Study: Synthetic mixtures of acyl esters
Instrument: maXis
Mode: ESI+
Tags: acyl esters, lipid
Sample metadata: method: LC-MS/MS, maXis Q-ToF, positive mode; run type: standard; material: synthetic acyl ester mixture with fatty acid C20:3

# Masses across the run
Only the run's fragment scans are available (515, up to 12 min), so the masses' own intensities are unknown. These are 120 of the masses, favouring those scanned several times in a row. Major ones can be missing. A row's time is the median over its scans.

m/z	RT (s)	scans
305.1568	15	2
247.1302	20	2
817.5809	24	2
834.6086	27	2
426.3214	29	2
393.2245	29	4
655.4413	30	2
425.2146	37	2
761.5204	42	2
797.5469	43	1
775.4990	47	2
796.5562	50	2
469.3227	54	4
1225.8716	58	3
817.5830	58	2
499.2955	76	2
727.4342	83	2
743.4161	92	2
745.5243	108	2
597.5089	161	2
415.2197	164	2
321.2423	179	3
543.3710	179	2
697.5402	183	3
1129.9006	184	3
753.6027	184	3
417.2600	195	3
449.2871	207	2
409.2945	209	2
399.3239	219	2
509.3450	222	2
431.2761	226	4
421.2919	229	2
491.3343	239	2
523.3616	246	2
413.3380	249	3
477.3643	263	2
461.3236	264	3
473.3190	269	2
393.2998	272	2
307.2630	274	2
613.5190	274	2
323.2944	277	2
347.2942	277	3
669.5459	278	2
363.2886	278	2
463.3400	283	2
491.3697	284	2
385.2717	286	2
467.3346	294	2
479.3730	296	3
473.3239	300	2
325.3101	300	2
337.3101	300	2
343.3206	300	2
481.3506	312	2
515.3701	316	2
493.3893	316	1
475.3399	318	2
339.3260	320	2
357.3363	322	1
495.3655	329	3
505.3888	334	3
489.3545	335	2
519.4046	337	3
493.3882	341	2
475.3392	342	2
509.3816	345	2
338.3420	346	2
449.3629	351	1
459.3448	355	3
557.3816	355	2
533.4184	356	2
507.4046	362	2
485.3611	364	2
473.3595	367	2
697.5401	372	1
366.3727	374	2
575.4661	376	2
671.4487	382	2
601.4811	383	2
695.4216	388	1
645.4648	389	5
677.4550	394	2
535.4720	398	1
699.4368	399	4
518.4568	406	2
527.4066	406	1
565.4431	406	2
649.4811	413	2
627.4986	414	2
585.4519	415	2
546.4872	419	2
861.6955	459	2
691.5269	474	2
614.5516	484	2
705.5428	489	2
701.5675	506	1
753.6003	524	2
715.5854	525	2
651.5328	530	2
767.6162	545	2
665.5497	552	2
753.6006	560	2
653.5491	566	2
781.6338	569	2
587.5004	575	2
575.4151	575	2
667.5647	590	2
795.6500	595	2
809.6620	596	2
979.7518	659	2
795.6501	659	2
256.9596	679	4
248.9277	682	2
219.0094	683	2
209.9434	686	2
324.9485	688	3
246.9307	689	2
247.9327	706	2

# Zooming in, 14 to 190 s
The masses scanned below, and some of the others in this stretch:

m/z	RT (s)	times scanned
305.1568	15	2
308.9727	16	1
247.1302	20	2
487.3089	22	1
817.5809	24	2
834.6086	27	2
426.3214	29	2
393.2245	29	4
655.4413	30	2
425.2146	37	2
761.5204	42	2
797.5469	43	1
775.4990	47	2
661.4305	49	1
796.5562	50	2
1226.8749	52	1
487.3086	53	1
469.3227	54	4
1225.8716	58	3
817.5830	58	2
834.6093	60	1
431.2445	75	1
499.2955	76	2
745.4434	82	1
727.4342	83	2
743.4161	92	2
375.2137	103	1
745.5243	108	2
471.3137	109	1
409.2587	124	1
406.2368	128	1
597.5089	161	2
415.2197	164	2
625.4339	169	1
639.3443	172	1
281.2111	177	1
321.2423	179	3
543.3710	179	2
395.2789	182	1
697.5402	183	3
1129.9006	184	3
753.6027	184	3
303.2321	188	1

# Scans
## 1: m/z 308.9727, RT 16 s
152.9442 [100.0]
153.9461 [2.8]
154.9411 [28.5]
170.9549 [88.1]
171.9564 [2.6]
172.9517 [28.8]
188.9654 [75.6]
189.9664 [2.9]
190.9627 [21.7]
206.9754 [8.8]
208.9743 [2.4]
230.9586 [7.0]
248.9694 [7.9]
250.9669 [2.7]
Reads as inorganic or metal-containing ion. Confidence 0.80.

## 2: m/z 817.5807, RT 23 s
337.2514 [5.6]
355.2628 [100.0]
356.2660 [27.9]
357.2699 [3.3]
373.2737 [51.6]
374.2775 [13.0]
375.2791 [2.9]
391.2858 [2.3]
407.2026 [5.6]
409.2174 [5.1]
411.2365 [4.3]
Composition C48H81O10+; not identified further. Confidence 1.00.
Assigned peaks:
  337.2514 = C24H33O+
  355.2628 = C24H35O2+
  373.2737 = C24H37O3+
  411.2365 = C22H35O7+

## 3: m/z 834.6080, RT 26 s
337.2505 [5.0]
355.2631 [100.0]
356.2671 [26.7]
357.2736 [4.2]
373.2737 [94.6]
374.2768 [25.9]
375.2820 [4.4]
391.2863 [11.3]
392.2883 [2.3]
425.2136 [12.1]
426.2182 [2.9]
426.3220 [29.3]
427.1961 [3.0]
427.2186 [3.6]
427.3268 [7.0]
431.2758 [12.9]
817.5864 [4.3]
Composition C48H84NO10+; not identified further. Confidence 0.97. Likely class: Steroids and steroid derivatives.
Assigned peaks:
  355.2631 = C24H35O2+
  373.2737 = C24H37O3+
  391.2863 = C27H37NO+•
  426.3220 = C24H44NO5+

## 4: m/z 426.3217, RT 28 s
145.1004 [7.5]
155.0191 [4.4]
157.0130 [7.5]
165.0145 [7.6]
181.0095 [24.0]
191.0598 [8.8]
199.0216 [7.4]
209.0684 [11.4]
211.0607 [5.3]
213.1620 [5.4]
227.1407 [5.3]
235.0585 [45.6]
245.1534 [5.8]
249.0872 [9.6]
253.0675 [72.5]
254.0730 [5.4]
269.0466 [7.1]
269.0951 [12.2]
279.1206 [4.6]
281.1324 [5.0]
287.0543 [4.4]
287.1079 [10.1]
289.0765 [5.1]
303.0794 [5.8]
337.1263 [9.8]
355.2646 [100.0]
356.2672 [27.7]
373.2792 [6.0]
Composition C24H44NO5+; not identified further. Much of the strong signal is not assigned to this ion.

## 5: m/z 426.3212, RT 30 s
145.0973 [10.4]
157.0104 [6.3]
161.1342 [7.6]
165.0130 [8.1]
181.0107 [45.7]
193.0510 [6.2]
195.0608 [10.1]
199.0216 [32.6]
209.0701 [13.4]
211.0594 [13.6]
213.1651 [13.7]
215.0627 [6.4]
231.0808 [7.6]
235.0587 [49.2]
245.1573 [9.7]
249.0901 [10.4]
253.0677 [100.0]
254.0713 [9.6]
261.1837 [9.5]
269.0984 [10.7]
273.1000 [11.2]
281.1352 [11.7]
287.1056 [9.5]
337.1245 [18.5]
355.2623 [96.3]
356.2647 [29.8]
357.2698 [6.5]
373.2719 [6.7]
Composition C24H44NO5+; not identified further. Much of the strong signal is not assigned to this ion.

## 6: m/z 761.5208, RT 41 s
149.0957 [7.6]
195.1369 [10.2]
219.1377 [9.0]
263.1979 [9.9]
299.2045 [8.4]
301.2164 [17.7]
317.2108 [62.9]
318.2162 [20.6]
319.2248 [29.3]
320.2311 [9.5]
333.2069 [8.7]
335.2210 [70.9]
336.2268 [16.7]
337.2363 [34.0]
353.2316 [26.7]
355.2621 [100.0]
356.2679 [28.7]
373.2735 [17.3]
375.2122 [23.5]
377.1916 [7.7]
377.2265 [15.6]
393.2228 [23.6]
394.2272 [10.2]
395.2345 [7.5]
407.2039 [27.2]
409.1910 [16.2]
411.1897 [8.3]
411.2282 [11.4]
Ion formula probably C44H73O10+. Confidence 0.59.
Assigned peaks:
  149.0957 = C10H13O+
  195.1369 = C12H19O2+
  219.1377 = C14H19O2+
  301.2164 = C20H29O2+
  317.2108 = C20H29O3+
  319.2248 = C20H31O3+
  335.2210 = C20H31O4+
  337.2363 = C20H33O4+
  353.2316 = C20H33O5+
  355.2621 = C24H35O2+
  373.2735 = C24H37O3+
  377.2265 = C29H29+
  395.2345 = C29H31O+
  407.2039 = C22H31O7+

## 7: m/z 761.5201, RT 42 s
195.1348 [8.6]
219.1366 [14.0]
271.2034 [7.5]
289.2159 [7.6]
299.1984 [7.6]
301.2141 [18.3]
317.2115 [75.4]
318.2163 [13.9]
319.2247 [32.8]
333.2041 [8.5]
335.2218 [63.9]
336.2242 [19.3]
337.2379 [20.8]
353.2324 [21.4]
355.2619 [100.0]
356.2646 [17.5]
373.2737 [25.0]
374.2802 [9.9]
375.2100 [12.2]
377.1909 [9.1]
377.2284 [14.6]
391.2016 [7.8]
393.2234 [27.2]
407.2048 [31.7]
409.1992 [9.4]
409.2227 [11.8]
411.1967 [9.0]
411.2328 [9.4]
Ion formula probably C44H73O10+. Confidence 0.59.
Assigned peaks:
  219.1366 = C14H19O2+
  289.2159 = C19H29O2+
  317.2115 = C20H29O3+
  333.2041 = C20H29O4+
  335.2218 = C20H31O4+
  337.2379 = C20H33O4+
  353.2324 = C20H33O5+
  355.2619 = C24H35O2+
  373.2737 = C24H37O3+
  375.2100 = C29H27+
  377.1909 = C28H25O+
  407.2048 = C22H31O7+
  409.1992 = C25H29O5+
  409.2227 = C22H33O7+
  411.2328 = C29H31O2+

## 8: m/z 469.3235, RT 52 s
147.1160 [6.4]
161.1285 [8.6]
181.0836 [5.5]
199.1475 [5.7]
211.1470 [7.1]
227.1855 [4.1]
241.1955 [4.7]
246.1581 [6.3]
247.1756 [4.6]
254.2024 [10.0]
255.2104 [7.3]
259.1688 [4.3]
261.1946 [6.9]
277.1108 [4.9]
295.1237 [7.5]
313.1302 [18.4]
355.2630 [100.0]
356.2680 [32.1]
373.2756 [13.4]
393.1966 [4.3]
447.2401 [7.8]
No formula scored well. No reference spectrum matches.

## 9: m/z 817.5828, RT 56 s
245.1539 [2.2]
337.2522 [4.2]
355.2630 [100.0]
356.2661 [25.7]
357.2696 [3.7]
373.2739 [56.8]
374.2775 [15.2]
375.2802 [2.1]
Composition C48H81O10+; not identified further. Confidence 1.00. Likely class: Steroids and steroid derivatives.
Assigned peaks:
  337.2522 = C24H33O+
  355.2630 = C24H35O2+
  373.2739 = C24H37O3+

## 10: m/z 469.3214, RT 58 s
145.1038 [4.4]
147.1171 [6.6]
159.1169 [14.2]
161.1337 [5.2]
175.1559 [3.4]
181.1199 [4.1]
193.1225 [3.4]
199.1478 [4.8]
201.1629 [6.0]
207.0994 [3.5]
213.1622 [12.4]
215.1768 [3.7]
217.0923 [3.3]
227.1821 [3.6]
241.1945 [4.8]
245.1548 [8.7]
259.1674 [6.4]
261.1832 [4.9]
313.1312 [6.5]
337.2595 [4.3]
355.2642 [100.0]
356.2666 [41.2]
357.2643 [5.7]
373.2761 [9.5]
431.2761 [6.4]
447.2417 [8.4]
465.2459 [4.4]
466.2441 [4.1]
Low-mass fragments fit 159.1169 C12H15+. No formula scored well. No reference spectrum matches.

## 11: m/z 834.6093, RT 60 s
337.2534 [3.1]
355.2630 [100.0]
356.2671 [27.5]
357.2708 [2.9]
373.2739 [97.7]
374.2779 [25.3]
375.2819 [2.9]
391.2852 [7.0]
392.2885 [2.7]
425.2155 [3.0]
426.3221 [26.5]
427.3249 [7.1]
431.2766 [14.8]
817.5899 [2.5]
Composition C48H84NO10+; not identified further. Confidence 0.97. Likely class: Steroids and steroid derivatives.
Assigned peaks:
  355.2630 = C24H35O2+
  373.2739 = C24H37O3+
  391.2852 = C24H39O4+
  426.3221 = C24H44NO5+
  431.2766 = C26H39O5+

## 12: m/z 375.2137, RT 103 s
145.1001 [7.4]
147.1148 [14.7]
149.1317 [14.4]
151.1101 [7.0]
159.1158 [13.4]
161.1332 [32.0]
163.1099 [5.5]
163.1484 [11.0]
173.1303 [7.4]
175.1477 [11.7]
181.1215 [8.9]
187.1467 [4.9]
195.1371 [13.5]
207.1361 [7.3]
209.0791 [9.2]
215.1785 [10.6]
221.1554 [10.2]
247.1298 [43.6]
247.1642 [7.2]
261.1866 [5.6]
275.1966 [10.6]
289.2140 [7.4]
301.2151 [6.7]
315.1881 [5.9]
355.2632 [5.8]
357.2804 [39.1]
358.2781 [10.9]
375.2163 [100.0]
No formula scored well. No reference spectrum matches.

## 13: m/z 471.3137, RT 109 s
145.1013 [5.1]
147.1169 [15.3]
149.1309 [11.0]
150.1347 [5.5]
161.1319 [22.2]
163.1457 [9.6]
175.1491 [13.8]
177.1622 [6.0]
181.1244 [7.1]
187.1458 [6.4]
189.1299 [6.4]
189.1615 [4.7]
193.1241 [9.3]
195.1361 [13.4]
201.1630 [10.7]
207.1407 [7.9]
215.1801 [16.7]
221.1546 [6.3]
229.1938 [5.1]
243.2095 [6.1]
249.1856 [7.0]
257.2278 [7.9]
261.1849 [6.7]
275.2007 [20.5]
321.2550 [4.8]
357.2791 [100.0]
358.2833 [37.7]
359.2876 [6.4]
No formula scored well. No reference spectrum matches.

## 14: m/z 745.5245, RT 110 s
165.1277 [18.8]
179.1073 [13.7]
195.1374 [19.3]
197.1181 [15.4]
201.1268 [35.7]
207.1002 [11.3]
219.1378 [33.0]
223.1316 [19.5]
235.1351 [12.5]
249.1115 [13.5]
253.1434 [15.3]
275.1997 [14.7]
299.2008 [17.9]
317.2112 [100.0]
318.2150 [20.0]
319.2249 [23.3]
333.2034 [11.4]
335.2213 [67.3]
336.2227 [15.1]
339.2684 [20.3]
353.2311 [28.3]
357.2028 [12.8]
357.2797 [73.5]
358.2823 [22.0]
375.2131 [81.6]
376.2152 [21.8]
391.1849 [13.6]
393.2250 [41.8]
Low-mass fragments fit 165.1277 C11H17O+. No formula scored well. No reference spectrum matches.

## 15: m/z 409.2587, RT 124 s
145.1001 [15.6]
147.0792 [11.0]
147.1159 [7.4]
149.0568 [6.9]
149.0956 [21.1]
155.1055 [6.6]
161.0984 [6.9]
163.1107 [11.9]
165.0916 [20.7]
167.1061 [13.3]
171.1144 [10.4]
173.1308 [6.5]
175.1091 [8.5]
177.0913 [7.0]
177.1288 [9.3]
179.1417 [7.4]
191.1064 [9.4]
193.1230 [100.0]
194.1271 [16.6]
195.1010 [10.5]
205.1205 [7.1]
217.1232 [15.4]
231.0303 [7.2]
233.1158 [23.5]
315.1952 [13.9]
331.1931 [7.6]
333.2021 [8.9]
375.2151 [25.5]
Ion formula probably C23H37O6+. Confidence 0.80.
Assigned peaks:
  147.0792 = C10H11O+
  149.0956 = C10H13O+
  155.1055 = C9H15O2+
  163.1107 = C11H15O+
  165.0916 = C10H13O2+
  167.1061 = C10H15O2+
  177.0913 = C11H13O2+
  179.1417 = C12H19O+
  191.1064 = C12H15O2+
  195.1010 = C11H15O3+
  233.1158 = C14H17O3+
  315.1952 = C20H27O3+
  375.2151 = C22H31O5+

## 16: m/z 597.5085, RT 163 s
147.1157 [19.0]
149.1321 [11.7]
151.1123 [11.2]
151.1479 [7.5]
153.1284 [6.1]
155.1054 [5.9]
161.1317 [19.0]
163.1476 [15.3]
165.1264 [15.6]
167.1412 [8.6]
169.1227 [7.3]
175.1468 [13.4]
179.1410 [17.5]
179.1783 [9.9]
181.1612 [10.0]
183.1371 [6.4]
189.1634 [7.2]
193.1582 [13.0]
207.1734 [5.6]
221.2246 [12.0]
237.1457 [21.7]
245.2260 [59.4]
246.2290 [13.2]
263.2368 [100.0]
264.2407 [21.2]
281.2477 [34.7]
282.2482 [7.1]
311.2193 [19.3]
Composition C36H69O6+; not identified further. Confidence 0.99. Likely class: Fatty Acyls.
Assigned peaks:
  151.1479 = C11H19+
  155.1054 = C9H15O2+
  165.1264 = C11H17O+
  169.1227 = C10H17O2+
  179.1783 = C13H23+
  183.1371 = C11H19O2+
  189.1634 = C14H21+
  193.1582 = C13H21O+
  207.1734 = C14H23O+
  245.2260 = C18H29+
  263.2368 = C18H31O+
  281.2477 = C18H33O2+

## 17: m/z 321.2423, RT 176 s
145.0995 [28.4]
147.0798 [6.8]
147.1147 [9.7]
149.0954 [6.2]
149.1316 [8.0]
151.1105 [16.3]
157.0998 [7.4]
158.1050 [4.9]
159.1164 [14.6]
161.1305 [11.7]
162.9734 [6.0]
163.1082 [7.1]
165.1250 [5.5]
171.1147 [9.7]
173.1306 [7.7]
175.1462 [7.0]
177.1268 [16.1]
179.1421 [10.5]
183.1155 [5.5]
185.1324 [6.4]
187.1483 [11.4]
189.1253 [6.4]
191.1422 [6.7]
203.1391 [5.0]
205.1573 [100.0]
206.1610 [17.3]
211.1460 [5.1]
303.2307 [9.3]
Likely formula C20H32O3 ([M+H]+, ion C20H33O3+). Confidence 0.75.
Assigned peaks:
  147.0798 = C10H11O+
  149.0954 = C10H13O+
  159.1164 = C12H15+
  177.1268 = C12H17O+
  179.1421 = C12H19O+
  187.1483 = C14H19+
  191.1422 = C13H19O+
  205.1573 = C14H21O+
  303.2307 = C20H31O2+ loss of H2O

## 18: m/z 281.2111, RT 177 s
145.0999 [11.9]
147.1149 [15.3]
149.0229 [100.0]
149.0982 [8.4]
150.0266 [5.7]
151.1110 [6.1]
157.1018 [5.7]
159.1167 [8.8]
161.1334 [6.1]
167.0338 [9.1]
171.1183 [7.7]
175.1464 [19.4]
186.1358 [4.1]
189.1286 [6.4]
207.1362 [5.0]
Likely formula C17H28O3 ([M+H]+, ion C17H29O3+).

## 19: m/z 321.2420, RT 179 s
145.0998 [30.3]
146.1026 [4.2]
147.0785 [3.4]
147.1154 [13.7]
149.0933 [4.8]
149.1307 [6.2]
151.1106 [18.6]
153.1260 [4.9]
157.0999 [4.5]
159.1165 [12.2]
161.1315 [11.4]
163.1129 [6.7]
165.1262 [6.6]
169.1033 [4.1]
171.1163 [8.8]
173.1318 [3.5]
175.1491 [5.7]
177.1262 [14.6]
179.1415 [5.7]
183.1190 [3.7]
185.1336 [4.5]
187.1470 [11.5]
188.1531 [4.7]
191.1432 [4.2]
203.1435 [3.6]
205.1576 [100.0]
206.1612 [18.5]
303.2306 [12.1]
Ion formula probably C20H33O3+. Another ion of the same compound would help confirm this. Confidence 0.86.
Assigned peaks:
  157.0999 = C12H13+
  159.1165 = C12H15+
  165.1262 = C11H17O+
  171.1163 = C13H15+
  177.1262 = C12H17O+
  187.1470 = C14H19+
  191.1432 = C13H19O+
  205.1576 = C14H21O+
  303.2306 = C20H31O2+ loss of H2O

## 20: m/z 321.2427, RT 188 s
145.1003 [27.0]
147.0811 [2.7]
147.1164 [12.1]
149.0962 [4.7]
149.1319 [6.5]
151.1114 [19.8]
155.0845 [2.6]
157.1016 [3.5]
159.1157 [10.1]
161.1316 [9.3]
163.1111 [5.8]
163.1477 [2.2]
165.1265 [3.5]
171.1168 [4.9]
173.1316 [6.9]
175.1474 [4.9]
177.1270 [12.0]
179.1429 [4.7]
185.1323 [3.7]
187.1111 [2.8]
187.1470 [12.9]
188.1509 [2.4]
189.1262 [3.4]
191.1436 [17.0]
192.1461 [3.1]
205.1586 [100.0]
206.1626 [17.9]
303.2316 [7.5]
Composition C20H33O3+; not identified further. Confidence 1.00.
Assigned peaks:
  149.0962 = C10H13O+
  159.1157 = C12H15+
  163.1111 = C11H15O+
  171.1168 = C13H15+
  173.1316 = C13H17+
  175.1474 = C13H19+
  177.1270 = C12H17O+
  179.1429 = C12H19O+
  187.1470 = C14H19+
  191.1436 = C13H19O+
  205.1586 = C14H21O+
  303.2316 = C20H31O2+ loss of H2O

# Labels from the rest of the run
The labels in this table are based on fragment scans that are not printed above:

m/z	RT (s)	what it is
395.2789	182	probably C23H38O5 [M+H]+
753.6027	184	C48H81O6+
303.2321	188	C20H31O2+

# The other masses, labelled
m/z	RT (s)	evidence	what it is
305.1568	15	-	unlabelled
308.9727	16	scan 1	probably an inorganic or metal-containing ion
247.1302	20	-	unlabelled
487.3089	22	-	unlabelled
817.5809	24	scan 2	C48H81O10+
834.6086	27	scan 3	C48H84NO10+
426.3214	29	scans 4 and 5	probably C24H44NO5+ (the spectrum may be mixed)
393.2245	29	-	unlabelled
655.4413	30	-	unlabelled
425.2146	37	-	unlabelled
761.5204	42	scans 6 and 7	tentatively C44H73O10+
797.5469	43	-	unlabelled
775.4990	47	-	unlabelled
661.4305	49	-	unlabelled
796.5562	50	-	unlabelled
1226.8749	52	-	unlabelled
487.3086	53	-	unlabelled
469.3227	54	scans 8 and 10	unlabelled
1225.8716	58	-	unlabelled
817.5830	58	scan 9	C48H81O10+
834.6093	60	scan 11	C48H84NO10+
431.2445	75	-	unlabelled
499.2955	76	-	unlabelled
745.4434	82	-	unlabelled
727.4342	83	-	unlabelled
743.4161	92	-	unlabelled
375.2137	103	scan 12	unlabelled
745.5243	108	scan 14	unlabelled
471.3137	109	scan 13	unlabelled
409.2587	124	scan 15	tentatively C23H37O6+
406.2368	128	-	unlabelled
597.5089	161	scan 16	C36H69O6+
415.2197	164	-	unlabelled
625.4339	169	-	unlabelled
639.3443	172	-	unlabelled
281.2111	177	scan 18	probably C17H28O3 [M+H]+
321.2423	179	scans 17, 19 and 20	probably C20H32O3 [M+H]+
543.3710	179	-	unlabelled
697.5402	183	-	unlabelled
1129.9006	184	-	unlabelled